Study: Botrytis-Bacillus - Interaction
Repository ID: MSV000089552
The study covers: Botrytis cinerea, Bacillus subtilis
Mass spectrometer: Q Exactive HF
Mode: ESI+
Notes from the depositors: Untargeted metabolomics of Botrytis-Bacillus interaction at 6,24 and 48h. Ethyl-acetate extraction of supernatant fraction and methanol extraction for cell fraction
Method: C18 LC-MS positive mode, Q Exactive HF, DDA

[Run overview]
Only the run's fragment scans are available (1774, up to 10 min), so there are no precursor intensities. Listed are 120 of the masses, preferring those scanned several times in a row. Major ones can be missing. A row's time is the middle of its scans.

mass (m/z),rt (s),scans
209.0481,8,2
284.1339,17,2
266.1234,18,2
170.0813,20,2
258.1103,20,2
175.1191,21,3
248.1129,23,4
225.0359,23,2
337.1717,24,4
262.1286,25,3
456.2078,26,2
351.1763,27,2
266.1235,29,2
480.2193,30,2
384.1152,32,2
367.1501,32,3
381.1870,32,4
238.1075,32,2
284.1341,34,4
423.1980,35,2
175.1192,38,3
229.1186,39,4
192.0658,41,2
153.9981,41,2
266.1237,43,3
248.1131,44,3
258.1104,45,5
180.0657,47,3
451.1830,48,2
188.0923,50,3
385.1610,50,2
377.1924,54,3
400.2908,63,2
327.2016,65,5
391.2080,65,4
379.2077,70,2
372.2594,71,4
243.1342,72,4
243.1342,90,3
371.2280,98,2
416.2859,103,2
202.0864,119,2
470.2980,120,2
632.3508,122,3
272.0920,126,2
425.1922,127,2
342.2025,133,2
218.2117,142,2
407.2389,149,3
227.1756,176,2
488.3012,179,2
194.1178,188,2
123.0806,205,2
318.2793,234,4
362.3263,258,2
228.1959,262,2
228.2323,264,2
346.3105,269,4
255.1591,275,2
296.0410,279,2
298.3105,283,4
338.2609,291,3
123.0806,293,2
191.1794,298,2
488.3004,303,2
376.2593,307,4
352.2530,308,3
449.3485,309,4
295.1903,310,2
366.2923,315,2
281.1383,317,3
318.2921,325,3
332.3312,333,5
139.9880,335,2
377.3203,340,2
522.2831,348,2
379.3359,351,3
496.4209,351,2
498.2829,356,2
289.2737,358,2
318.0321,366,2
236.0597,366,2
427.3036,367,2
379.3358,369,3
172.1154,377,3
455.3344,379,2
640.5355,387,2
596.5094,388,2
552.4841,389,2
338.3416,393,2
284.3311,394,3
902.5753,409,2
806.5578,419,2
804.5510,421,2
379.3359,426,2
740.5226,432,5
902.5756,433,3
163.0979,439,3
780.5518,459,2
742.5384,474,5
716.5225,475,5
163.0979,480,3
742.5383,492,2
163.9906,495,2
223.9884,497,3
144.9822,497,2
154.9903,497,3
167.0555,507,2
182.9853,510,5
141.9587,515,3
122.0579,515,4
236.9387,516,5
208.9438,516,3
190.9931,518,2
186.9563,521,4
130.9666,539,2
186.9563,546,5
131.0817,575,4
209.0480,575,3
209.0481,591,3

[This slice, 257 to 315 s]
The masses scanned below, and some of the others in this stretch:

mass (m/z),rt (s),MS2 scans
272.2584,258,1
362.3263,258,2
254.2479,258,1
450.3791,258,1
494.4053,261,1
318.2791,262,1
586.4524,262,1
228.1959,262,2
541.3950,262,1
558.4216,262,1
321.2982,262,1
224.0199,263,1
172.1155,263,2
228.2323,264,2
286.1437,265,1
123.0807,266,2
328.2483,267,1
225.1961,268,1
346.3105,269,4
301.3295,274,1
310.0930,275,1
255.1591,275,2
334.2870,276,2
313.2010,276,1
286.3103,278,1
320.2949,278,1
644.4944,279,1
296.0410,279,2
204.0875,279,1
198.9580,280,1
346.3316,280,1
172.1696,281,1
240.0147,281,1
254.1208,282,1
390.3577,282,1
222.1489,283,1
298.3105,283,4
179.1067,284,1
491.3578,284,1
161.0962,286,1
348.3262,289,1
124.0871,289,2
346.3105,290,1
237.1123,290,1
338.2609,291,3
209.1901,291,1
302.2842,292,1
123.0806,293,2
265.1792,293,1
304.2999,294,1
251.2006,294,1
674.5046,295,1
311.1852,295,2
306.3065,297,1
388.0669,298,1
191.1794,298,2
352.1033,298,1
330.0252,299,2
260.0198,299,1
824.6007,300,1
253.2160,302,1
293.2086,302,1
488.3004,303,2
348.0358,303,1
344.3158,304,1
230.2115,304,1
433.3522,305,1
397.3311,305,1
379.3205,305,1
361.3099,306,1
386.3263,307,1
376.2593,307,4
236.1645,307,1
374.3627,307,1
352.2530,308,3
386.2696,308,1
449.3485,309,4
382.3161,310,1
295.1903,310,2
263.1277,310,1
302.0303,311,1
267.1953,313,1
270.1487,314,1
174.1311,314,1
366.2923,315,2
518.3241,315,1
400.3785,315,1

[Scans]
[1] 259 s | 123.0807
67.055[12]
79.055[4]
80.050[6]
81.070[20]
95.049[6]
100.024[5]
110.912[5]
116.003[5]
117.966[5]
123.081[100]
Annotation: Ion C8H11O+, likely [M+H]+ of C8H10O; structure open. (p = 0.93).
Structure candidates for C8H10O [M+H]+, most likely first: 4-Ethylphenol, CCc1ccc(O)cc1: 7% | 1-Phenylethanol, CC(O)c1ccccc1: 7% | 2-Ethylphenol, CCc1ccccc1O: 4% | 2-Methylbenzyl alcohol, Cc1ccccc1CO: 3% | something else: 79%
Annotated peaks: 67.055 C5H7+ (C3H4O lost) | 79.055 C6H7+ (C2H4O lost) | 81.070 C6H9+ (C2H2O lost) | 95.049 C6H7O+ (C2H4 lost) | 123.081 precursor

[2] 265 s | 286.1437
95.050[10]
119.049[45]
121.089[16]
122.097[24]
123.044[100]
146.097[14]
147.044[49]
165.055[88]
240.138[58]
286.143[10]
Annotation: Ion C17H20NO3+, likely [M+H]+ of C17H19NO3; structure open. (p = 1.00).
Annotated peaks: 95.050 C6H7O+ | 119.049 C8H7O+ | 121.089 C8H11N+• | 122.097 C8H12N+ | 123.044 C7H7O2+ | 146.097 C10H12N+ | 147.044 C9H7O2+ | 165.055 C9H9O3+ | 240.138 C16H18NO+ (CH2O2 lost) | 286.143 precursor

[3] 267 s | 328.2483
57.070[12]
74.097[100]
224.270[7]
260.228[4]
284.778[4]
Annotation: Ion formula C18H34NO4+; adduct and structure open. (p = 0.96).
Annotated peaks: 57.070 C4H9+ | 74.097 C4H12N+

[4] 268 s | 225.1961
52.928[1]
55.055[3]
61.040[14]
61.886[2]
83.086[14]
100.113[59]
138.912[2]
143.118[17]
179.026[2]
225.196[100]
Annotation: C13H24N2O, seen as [M+H]+; assigned to Dicyclohexylurea, O=C(NC1CCCCC1)NC1CCCCC1. (p = 0.99).
Structure candidates for C13H24N2O [M+H]+, most likely first: Dicyclohexylurea, O=C(NC1CCCCC1)NC1CCCCC1: 99% | something else: 1%
Annotated peaks: 55.055 C4H7+ | 83.086 C6H11+ | 100.113 C6H14N+ | 143.118 C7H15N2O+ (C6H10 lost) | 225.196 precursor

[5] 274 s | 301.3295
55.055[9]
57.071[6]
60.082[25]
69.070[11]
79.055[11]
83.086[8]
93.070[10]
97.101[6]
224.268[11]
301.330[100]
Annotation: Tentative composition C19H42NO+. What was isolated is the M+1 isotope of that ion. (p = 0.58)

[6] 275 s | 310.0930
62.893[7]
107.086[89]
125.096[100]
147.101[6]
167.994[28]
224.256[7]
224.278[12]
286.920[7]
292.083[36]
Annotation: Losses from the precursor: H2O to 292.083. Tentative formulas, best first: C14H16NO7+ 0.84. If C14H16NO7+: fragments: 292.083 C14H14NO6+, 125.096 C8H13O+, 107.086 C8H11+.

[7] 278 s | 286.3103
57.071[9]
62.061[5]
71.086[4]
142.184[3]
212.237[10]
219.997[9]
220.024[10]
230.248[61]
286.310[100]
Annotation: Ion C18H40NO+, likely [M+H]+ of C18H39NO; structure open. (p = 0.92).
Annotated peaks: 57.071 C4H9+ | 62.061 C2H8NO+ | 71.086 C5H11+ | 230.248 C14H32NO+ (C4H8 lost) | 286.310 precursor

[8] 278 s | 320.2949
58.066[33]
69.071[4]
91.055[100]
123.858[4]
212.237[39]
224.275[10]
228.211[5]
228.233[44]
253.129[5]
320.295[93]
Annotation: Ion C21H38NO+, likely [M]+ of C21H38NO; structure open. (p = 0.93).
Structure candidates for C21H38NO [M]+, most likely first: benzyl-(12-hydroxydodecyl)-dimethylazanium, C[N+](C)(CCCCCCCCCCCCO)Cc1ccccc1: 48% | benzyl-(2-hydroxydodecyl)-dimethylazanium, CCCCCCCCCCC(O)C[N+](C)(C)Cc1ccccc1: 12% | benzyl-(11-hydroxydodecyl)-dimethylazanium, CC(O)CCCCCCCCCC[N+](C)(C)Cc1ccccc1: 10% | something else: 30%
Annotated peaks: 58.066 C3H8N+ | 91.055 C7H7+ | 228.233 C14H30NO+ (C7H8 lost) | 320.295 precursor

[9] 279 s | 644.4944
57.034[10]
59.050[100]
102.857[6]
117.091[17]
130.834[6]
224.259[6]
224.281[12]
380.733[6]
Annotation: Ion C32H70NO11+, likely [M+NH4]+ of C32H66O11; structure open. (p = 0.95). Likely class: Organooxygen compounds.
Structure candidates for C32H66O11 [M+NH4]+, most likely first: CCOC(C)COC(C)COC(C)COC(C)COC(C)COC(C)COC(C)COC(C)COC(C)COC(C)CO: 49% | something else: 51%
Annotated peaks: 57.034 C3H5O+ | 59.050 C3H7O+ | 117.091 C6H13O2+

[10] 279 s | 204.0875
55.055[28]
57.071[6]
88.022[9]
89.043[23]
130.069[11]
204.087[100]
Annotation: Ion C9H18NS2+, likely [M+H]+ of C9H17NS2; structure open. (p = 0.74).
Annotated peaks: 55.055 C4H7+ | 57.071 C4H9+ | 88.022 C3H6NS+ | 89.043 C4H9S+ | 130.069 C6H12NS+ (C3H6S lost) | 204.087 precursor

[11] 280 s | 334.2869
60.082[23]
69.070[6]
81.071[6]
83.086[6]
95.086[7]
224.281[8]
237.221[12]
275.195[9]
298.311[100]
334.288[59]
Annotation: Losses from the precursor: HCl to 298.311. By mass alone: 95.086 C7H11+, 83.086 C6H11+, 81.071 C6H9+, 69.070 C5H9+.

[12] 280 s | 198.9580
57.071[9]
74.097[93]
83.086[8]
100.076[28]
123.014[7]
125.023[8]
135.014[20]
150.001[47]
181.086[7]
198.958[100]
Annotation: Unknown.

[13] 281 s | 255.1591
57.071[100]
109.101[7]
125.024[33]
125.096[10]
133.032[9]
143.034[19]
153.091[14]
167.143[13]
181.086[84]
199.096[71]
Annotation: Ion C14H23O4+, likely [M+H]+ of C14H22O4; structure open. (p = 0.88).
Structure candidates for C14H22O4 [M+H]+, most likely first: ditert-butyl (2Z,4E)-hexa-2,4-dienedioate, CC(C)(C)OC(=O)C=CC=CC(=O)OC(C)(C)C: 4% | 2,4-ditert-butylhexa-2,4-dienedioic acid, CC(C)(C)C(=CC(=O)O)C=C(C(=O)O)C(C)(C)C: 4% | CC(C)COC(=O)C=CC=CC(=O)OCC(C)C (in silico): 4% | something else: 88%
Annotated peaks: 57.071 C4H9+ | 109.101 C8H13+ | 125.024 C6H5O3+ | 125.096 C8H13O+ | 143.034 C6H7O4+ | 153.091 C9H13O2+ | 167.143 C11H19O+ (C3H4O3 lost) | 181.086 C10H13O3+ (C4H10O lost) | 199.096 C10H15O4+ (C4H8 lost)

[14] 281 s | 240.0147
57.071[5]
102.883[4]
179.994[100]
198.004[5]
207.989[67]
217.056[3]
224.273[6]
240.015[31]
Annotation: [M+H]+ of C10H9NO2S2, probably methyl 2-(1,3-benzothiazol-2-ylsulfanyl)acetate, COC(=O)CSc1nc2ccccc2s1. (p = 0.79).
Structure candidates for C10H9NO2S2 [M+H]+, most likely first: methyl 2-(1,3-benzothiazol-2-ylsulfanyl)acetate, COC(=O)CSc1nc2ccccc2s1: 79% | something else: 21%
Annotated peaks: 179.994 C8H6NS2+ (C2H4O2 lost) | 198.004 C8H8NOS2+ (C2H2O lost) | 207.989 C9H6NOS2+ (CH4O lost) | 240.015 precursor

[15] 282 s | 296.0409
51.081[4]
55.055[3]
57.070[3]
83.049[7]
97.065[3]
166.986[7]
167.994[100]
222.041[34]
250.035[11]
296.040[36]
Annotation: Ion C13H14NO3S2+, likely [M+H]+ of C13H13NO3S2; structure open. (p = 0.88). Likely class: Benzothiazoles.
Annotated peaks: 83.049 C5H7O+ | 167.994 C7H6NS2+ | 222.041 C11H12NS2+ (C2H2O3 lost) | 296.040 precursor

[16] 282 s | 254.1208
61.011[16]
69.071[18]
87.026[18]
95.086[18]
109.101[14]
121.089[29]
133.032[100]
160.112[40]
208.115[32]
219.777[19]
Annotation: Ion C13H20NO2S+, likely [M+H]+ of C13H19NO2S; structure open. (p = 0.96).
Annotated peaks: 61.011 C2H5S+ | 69.071 C5H9+ | 87.026 C4H7S+ | 95.086 C7H11+ | 109.101 C8H13+ | 121.089 C8H11N+• | 133.032 C5H9O2S+ | 160.112 C11H14N+ (C2H6O2S lost) | 208.115 C12H18NS+ (CH2O2 lost)

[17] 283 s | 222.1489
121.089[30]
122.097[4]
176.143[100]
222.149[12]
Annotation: Ion formula C13H20NO2+; adduct and structure open. (p = 1.00).
Annotated peaks: 121.089 C8H11N+• | 122.097 C8H12N+ | 176.143 C12H18N+ (CH2O2 lost) | 222.149 precursor

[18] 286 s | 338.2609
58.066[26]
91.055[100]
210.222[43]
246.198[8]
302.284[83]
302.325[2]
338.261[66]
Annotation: Ion formula C21H37ClN+; adduct and structure open. (p = 1.00).
Annotated peaks: 58.066 C3H8N+ | 91.055 C7H7+ | 210.222 C14H28N+ | 246.198 C14H29ClN+ (C7H8 lost) | 302.284 C21H36N+ (HCl lost) | 338.261 precursor

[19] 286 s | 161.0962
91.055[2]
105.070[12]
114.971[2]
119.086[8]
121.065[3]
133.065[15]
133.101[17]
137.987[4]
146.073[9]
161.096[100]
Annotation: Ion formula C11H13O+; adduct and structure open. (p = 1.00).
Annotated peaks: 91.055 C7H7+ (C4H6O lost) | 105.070 C8H9+ (C3H4O lost) | 119.086 C9H11+ (C2H2O lost) | 121.065 C8H9O+ (C3H4 lost) | 133.065 C9H9O+ (C2H4 lost) | 133.101 C10H13+ (CO lost) | 146.073 C10H10O+• | 161.096 precursor

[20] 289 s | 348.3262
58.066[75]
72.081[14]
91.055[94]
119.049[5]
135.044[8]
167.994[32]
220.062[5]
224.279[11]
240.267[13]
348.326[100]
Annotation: Ion C23H42NO+, likely [M]+ of C23H42NO; structure open. (p = 0.90).
Structure candidates for C23H42NO [M]+, most likely first: CCCCCCCCCCCCC(O)C[N+](C)(C)Cc1ccccc1 (in silico): 14% | CCCCCCCCCCCC(O)CC[N+](C)(C)Cc1ccccc1 (in silico): 7% | something else: 79%
Annotated peaks: 58.066 C3H8N+ | 72.081 C4H10N+ | 91.055 C7H7+ | 119.049 C8H7O+ | 348.326 precursor

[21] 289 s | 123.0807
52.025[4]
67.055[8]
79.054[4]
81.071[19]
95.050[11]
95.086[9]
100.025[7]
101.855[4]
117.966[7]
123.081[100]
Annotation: Ion C8H11O+, likely [M+H]+ of C8H10O; structure open. (p = 0.88).
Structure candidates for C8H10O [M+H]+, most likely first: 4-Ethylphenol, CCc1ccc(O)cc1: 27% | 2-Ethylphenol, CCc1ccccc1O: 5% | 3-Ethylphenol, CCc1cccc(O)c1: 5% | something else: 63%
Annotated peaks: 67.055 C5H7+ (C3H4O lost) | 79.054 C6H7+ (C2H4O lost) | 81.071 C6H9+ (C2H2O lost) | 95.050 C6H7O+ (C2H4 lost) | 95.086 C7H11+ (CO lost) | 123.081 precursor

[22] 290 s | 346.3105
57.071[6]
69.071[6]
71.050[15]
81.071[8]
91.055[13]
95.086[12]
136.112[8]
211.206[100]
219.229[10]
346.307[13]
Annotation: Ion C23H40NO+, likely [M]+ of C23H40NO; structure open. (p = 0.95).
Structure candidates for C23H40NO [M]+, most likely first: CCCCCCCCCCC(=O)CCC[N+](C)(C)Cc1ccccc1 (in silico): 17% | something else: 83%
Annotated peaks: 57.071 C4H9+ | 69.071 C5H9+ | 71.050 C4H7O+ | 81.071 C6H9+ | 91.055 C7H7+ | 95.086 C7H11+ | 136.112 C9H14N+ | 211.206 C14H27O+

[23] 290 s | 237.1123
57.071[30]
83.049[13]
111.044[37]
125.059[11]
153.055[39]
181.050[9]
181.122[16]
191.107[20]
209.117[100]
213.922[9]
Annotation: Ion formula C13H17O4+; adduct and structure open. (p = 0.99).
Structure candidates for C13H16O4 [M+H]+, most likely first: CC1(C)CC(=O)C2=C(C1)OC1OC(=O)CC21C: 11% | CC1(C)CC(=O)C2=C(C1)OC1(CCC(=O)O1)C2: 6% | something else: 83%
Annotated peaks: 57.071 C4H9+ | 83.049 C5H7O+ | 111.044 C6H7O2+ | 125.059 C7H9O2+ | 153.055 C8H9O3+ (C5H8O lost) | 181.050 C9H9O4+ (C4H8 lost) | 181.122 C11H17O2+ (C2O2 lost) | 191.107 C12H15O2+ (CH2O2 lost) | 209.117 C12H17O3+ (CO lost)

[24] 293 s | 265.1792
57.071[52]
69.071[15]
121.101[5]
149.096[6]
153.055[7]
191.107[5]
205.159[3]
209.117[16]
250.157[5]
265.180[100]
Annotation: Ion C16H25O3+, likely [M+H]+ of C16H24O3; structure open. (p = 0.91).
Annotated peaks: 57.071 C4H9+ | 69.071 C5H9+ | 121.101 C9H13+ | 149.096 C10H13O+ | 153.055 C8H9O3+ | 191.107 C12H15O2+ (C4H10O lost) | 205.159 C14H21O+ (C2H4O2 lost) | 209.117 C12H17O3+ (C4H8 lost) | 265.180 precursor

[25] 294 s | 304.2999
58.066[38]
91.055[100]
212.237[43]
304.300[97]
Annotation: Benzododecinium, CCCCCCCCCCCC[N+](C)(C)Cc1ccccc1 or a close isomer (C21H38N, [M]+). (p = 0.97).
Annotated peaks: 58.066 C3H8N+ | 91.055 C7H7+ | 212.237 C14H30N+ (C7H8 lost) | 304.300 precursor

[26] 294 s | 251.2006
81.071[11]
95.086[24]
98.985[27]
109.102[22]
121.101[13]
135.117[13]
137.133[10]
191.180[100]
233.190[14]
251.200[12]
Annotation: Neutral formula C16H26O2 ([M+H]+); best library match Sclareolide, SMILES CC1(C)CCCC2(C)C1CCC1(C)OC(=O)CC12.
Annotated peaks: 81.071 C6H9+ | 95.086 C7H11+ | 109.102 C8H13+ | 121.101 C9H13+ | 135.117 C10H15+ | 137.133 C10H17+ | 191.180 C14H23+ (C2H4O2 lost) | 233.190 C16H25O+ (H2O lost) | 251.200 precursor

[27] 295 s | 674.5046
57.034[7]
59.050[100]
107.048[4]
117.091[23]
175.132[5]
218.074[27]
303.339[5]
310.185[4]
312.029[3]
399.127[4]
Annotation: [M+NH4]+ of C33H68O12, probably PPG (11), CC(O)COC(C)COC(C)COC(C)COC(C)COC(C)COC(C)COC(C)COC(C)COC(C)COC(C)CO. A better scan would help confirm this. (p = 0.88).
Structure candidates for C33H68O12 [M+NH4]+, most likely first: PPG (11), CC(O)COC(C)COC(C)COC(C)COC(C)COC(C)COC(C)COC(C)COC(C)COC(C)COC(C)CO: 88% | something else: 12%
Annotated peaks: 57.034 C3H5O+ | 59.050 C3H7O+ | 117.091 C6H13O2+

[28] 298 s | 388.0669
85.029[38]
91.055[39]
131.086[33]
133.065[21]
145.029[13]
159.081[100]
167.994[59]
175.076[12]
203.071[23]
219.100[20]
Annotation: Formula only (level 4): ion C18H14NO9+; adduct uncertain.
Annotated peaks: 85.029 C4H5O2+ | 91.055 C7H7+ | 133.065 C9H9O+ | 145.029 C9H5O2+ | 203.071 C12H11O3+

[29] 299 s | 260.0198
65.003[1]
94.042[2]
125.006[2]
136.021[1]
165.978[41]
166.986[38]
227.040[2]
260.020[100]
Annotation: Ion C13H10NOS2+, likely [M+H]+ of C13H9NOS2; structure open. (p = 1.00).
Structure candidates for C13H9NOS2 [M+H]+, most likely first: 4-(1,3-benzothiazol-2-ylsulfanyl)phenol, Oc1ccc(Sc2nc3ccccc3s2)cc1: 31% | 2-(1,3-benzothiazol-2-ylsulfanyl)phenol, Oc1ccccc1Sc1nc2ccccc2s1: 5% | something else: 64%
Annotated peaks: 125.006 C6H5OS+ | 165.978 C7H4NS2+ (C6H6O lost) | 166.986 C7H5NS2+• | 260.020 precursor

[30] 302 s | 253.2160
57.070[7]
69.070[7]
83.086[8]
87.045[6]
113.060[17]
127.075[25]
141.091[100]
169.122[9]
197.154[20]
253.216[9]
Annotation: Ion formula C16H29O2+; adduct and structure open. (p = 0.99).
Annotated peaks: 57.070 C4H9+ | 69.070 C5H9+ | 83.086 C6H11+ | 87.045 C4H7O2+ | 113.060 C6H9O2+ | 127.075 C7H11O2+ | 141.091 C8H13O2+ | 169.122 C10H17O2+ (C6H12 lost) | 197.154 C12H21O2+ (C4H8 lost) | 253.216 precursor

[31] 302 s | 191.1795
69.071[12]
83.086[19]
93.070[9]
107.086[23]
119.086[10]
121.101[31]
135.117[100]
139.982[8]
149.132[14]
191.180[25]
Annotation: Ion formula C14H23+; adduct and structure open. (p = 1.00).
Annotated peaks: 69.071 C5H9+ | 83.086 C6H11+ | 93.070 C7H9+ (C7H14 lost) | 107.086 C8H11+ (C6H12 lost) | 119.086 C9H11+ (C5H12 lost) | 121.101 C9H13+ (C5H10 lost) | 135.117 C10H15+ (C4H8 lost) | 149.132 C11H17+ (C3H6 lost) | 191.180 precursor

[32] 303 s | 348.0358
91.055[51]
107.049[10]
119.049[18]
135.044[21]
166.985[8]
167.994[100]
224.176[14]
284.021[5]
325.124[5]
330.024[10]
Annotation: By mass alone: 119.049 C8H7O+, 107.049 C7H7O+, 91.055 C7H7+. Tentative formulas, best first: C16H14NO4S2+ 0.30.

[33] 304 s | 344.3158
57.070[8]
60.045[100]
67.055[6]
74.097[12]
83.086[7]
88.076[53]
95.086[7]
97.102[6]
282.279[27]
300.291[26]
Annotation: Ion formula C20H42NO3+; adduct and structure open. (p = 0.98).
Structure candidates for C20H41NO3 [M+H]+, most likely first: 4-(hydroxymethyl)-2-methyl-6-tetradecyl-1,3-oxazinan-5-ol, CCCCCCCCCCCCCCC1OC(C)NC(CO)C1O: 39% | something else: 61%
Annotated peaks: 57.070 C4H9+ | 60.045 C2H6NO+ | 67.055 C5H7+ | 74.097 C4H12N+ | 83.086 C6H11+ | 88.076 C4H10NO+ | 95.086 C7H11+ | 97.102 C7H13+ | 282.279 C18H36NO+ (C2H6O2 lost) | 300.291 C18H38NO2+ (C2H4O lost)

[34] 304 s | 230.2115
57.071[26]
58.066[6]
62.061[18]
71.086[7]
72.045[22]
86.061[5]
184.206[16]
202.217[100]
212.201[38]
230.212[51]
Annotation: Ion C13H28NO2+, likely [M+H]+ of C13H27NO2; structure open. (p = 0.93).
Annotated peaks: 57.071 C4H9+ | 58.066 C3H8N+ | 62.061 C2H8NO+ | 71.086 C5H11+ | 72.045 C3H6NO+ | 86.061 C4H8NO+ | 184.206 C12H26N+ (CH2O2 lost) | 202.217 C12H28NO+ (CO lost) | 212.201 C13H26NO+ (H2O lost) | 230.212 precursor

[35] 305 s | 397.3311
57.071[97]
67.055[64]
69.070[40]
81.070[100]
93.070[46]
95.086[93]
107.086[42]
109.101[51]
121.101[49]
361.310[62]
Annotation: Ion formula C24H45O4+; adduct and structure open. (p = 0.97).
Annotated peaks: 57.071 C4H9+ | 67.055 C5H7+ | 69.070 C5H9+ | 81.070 C6H9+ | 93.070 C7H9+ | 95.086 C7H11+ | 107.086 C8H11+ | 109.101 C8H13+ | 121.101 C9H13+

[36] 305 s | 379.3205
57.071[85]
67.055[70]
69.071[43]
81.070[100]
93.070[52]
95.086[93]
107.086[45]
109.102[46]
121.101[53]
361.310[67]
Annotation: Ion formula C24H43O3+; adduct and structure open. (p = 0.98).
Annotated peaks: 57.071 C4H9+ | 67.055 C5H7+ | 69.071 C5H9+ | 81.070 C6H9+ | 93.070 C7H9+ | 95.086 C7H11+ | 107.086 C8H11+ | 109.102 C8H13+ | 121.101 C9H13+

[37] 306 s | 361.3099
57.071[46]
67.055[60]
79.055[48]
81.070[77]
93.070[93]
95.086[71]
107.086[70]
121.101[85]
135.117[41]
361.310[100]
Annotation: Ion formula C24H41O2+; adduct and structure open. (p = 1.00). Likely class: Fatty Acyls.
Annotated peaks: 57.071 C4H9+ | 67.055 C5H7+ | 79.055 C6H7+ | 81.070 C6H9+ | 93.070 C7H9+ | 95.086 C7H11+ | 107.086 C8H11+ | 121.101 C9H13+ | 135.117 C10H15+ | 361.310 precursor

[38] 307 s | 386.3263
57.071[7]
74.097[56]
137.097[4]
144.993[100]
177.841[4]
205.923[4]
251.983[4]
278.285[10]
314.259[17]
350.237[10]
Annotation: Tentative composition C22H44NO4+.

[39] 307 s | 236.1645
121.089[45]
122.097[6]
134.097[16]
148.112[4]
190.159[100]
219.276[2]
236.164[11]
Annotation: Ion C14H22NO2+, likely [M+H]+ of C14H21NO2; structure open. (p = 1.00). Likely class: Carboxylic acids and derivatives.
Structure candidates for C14H21NO2 [M+H]+, most likely first: 2-(2,6-dimethylanilino)-4-methylpentanoic acid, Cc1cccc(C)c1NC(CC(C)C)C(=O)O: 11% | 2-(3,5-dimethylanilino)-4-methylpentanoic acid, Cc1cc(C)cc(NC(CC(C)C)C(=O)O)c1: 6% | something else: 83%
Annotated peaks: 121.089 C8H11N+• | 122.097 C8H12N+ | 134.097 C9H12N+ | 148.112 C10H14N+ (C4H8O2 lost) | 190.159 C13H20N+ (CH2O2 lost) | 236.164 precursor

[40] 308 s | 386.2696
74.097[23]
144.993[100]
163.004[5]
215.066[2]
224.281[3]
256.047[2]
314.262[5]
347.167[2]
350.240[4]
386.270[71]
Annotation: Tentative composition C19H41NNaO3S+. This ion alone may not settle the call. (p = 0.63).
Annotated peaks: 74.097 C4H12N+ | 144.993 C3H6NaO3S+ | 386.270 precursor

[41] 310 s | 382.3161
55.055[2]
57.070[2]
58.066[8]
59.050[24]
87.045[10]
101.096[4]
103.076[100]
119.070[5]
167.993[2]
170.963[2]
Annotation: Tentative composition C19H44NO6+. (p = 0.59).
Structure candidates for C19H40O6 [M+NH4]+, most likely first: CCCCCCCCOCCOCCOCCOCCOCCOC: 40% | something else: 60%
Annotated peaks: 59.050 C3H7O+ | 87.045 C4H7O2+ | 101.096 C6H13O+ | 103.076 C5H11O2+ | 119.070 C5H11O3+

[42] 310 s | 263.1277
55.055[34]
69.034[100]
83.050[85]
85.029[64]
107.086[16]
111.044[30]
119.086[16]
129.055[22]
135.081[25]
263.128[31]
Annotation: Ion formula C15H19O4+; adduct and structure open. (p = 0.97).
Annotated peaks: 55.055 C4H7+ | 69.034 C4H5O+ | 83.050 C5H7O+ | 85.029 C4H5O2+ | 107.086 C8H11+ | 111.044 C6H7O2+ | 119.086 C9H11+ | 129.055 C6H9O3+ | 135.081 C9H11O+ | 263.128 precursor

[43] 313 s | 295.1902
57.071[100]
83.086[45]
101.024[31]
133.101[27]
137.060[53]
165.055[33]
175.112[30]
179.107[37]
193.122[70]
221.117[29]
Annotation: Ion formula C17H27O4+; adduct and structure open. (p = 0.99).
Annotated peaks: 57.071 C4H9+ | 83.086 C6H11+ | 101.024 C4H5O3+ | 133.101 C10H13+ | 137.060 C8H9O2+ | 165.055 C9H9O3+ | 175.112 C12H15O+ | 179.107 C11H15O2+ | 193.122 C12H17O2+ | 221.117 C13H17O3+ (C4H10O lost)

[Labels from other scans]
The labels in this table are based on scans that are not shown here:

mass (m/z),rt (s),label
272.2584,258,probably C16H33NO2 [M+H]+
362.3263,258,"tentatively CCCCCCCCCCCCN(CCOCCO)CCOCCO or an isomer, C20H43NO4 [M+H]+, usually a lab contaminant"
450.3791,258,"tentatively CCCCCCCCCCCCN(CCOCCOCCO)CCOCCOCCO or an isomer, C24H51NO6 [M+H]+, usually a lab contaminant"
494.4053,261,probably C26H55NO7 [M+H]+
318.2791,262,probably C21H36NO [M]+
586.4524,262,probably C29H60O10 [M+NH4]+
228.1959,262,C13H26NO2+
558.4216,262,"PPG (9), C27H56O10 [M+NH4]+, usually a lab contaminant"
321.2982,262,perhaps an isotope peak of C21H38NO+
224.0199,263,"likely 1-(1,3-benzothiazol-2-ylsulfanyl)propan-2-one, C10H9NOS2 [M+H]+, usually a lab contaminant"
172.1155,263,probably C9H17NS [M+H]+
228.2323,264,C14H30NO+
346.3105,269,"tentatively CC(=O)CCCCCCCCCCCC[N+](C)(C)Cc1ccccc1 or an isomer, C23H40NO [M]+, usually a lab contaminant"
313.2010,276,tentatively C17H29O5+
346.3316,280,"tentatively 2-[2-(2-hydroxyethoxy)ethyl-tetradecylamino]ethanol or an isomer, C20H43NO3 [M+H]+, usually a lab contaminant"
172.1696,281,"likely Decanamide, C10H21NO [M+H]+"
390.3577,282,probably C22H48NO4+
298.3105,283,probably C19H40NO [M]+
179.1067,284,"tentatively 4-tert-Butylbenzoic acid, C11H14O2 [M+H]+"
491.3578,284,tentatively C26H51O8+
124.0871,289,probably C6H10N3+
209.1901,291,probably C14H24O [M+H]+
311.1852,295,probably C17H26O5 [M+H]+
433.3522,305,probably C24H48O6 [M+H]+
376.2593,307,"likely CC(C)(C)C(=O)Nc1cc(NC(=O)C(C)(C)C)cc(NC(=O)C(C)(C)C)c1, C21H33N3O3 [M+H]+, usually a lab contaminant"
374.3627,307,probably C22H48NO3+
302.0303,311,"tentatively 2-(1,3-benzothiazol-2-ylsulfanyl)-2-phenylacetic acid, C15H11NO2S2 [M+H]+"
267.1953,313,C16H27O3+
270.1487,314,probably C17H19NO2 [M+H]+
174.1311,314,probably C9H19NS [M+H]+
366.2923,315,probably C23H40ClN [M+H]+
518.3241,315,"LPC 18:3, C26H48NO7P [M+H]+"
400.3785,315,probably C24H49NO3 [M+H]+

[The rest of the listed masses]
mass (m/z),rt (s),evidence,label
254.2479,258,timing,probably [M+H-H2O]+ of the molecule that gives 272.2584 (C16H33NO2)
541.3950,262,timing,"probably [M+H]+ of the molecule that gives 558.4216 (PPG (9)), usually a lab contaminant"
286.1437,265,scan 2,probably C17H19NO3 [M+H]+
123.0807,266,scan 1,probably C8H10O [M+H]+
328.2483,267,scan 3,C18H34NO4+
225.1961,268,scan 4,"Dicyclohexylurea, C13H24N2O [M+H]+, usually a lab contaminant"
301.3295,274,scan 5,perhaps an isotope peak of C19H42NO+
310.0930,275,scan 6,no label
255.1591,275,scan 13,probably C14H22O4 [M+H]+
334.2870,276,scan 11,no label
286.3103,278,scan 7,probably C18H39NO [M+H]+
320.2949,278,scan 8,probably C21H38NO [M]+
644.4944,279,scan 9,probably C32H66O11 [M+NH4]+
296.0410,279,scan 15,probably C13H13NO3S2 [M+H]+
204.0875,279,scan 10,probably C9H17NS2 [M+H]+
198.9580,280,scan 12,no label
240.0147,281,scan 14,"likely methyl 2-(1,3-benzothiazol-2-ylsulfanyl)acetate, C10H9NO2S2 [M+H]+, usually a lab contaminant"
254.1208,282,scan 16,probably C13H19NO2S [M+H]+
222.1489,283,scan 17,C13H20NO2+
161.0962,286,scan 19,C11H13O+
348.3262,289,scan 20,probably C23H42NO [M]+
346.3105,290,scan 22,probably C23H40NO [M]+
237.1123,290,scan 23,C13H17O4+
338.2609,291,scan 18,C21H37ClN+
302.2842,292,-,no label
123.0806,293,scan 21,probably C8H10O [M+H]+
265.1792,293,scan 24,probably C16H24O3 [M+H]+
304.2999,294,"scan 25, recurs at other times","Benzododecinium or an isomer, C21H38N [M]+, usually a lab contaminant (perhaps background, or a peak's tail)"
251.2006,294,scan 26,"putatively Sclareolide, C16H26O2 [M+H]+"
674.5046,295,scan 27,"likely PPG (11), C33H68O12 [M+NH4]+, usually a lab contaminant"
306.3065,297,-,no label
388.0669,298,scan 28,C18H14NO9+
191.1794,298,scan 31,C14H23+
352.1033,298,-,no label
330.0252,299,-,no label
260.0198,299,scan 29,probably C13H9NOS2 [M+H]+
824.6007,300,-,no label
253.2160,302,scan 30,C16H29O2+
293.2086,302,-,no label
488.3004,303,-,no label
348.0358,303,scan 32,no label
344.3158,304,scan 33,C20H42NO3+
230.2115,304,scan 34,probably C13H27NO2 [M+H]+
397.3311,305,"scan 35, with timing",probably [M+H-2H2O]+ of the molecule that gives 433.3522 (C24H48O6)
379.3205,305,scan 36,C24H43O3+
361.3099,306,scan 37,C24H41O2+
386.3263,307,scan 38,tentatively C22H44NO4+
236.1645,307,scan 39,probably C14H21NO2 [M+H]+
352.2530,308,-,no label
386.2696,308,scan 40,tentatively C19H41NNaO3S+
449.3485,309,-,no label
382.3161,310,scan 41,tentatively C19H44NO6+
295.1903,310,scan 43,C17H27O4+
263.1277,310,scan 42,C15H19O4+

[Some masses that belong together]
- At 258 s, 2 masses probably come from one molecule, C16H33NO2: 272.2584 [M+H]+ and 254.2479 [M+H-H2O]+.
- At 262 s, 2 masses probably come from one molecule, PPG (9) (C27H56O10), usually a lab contaminant: 558.4216 [M+NH4]+ and 541.3950 [M+H]+.
- At 305 s, 2 masses probably come from one molecule, C24H48O6: 433.3522 [M+H]+ and 397.3311 [M+H-2H2O]+.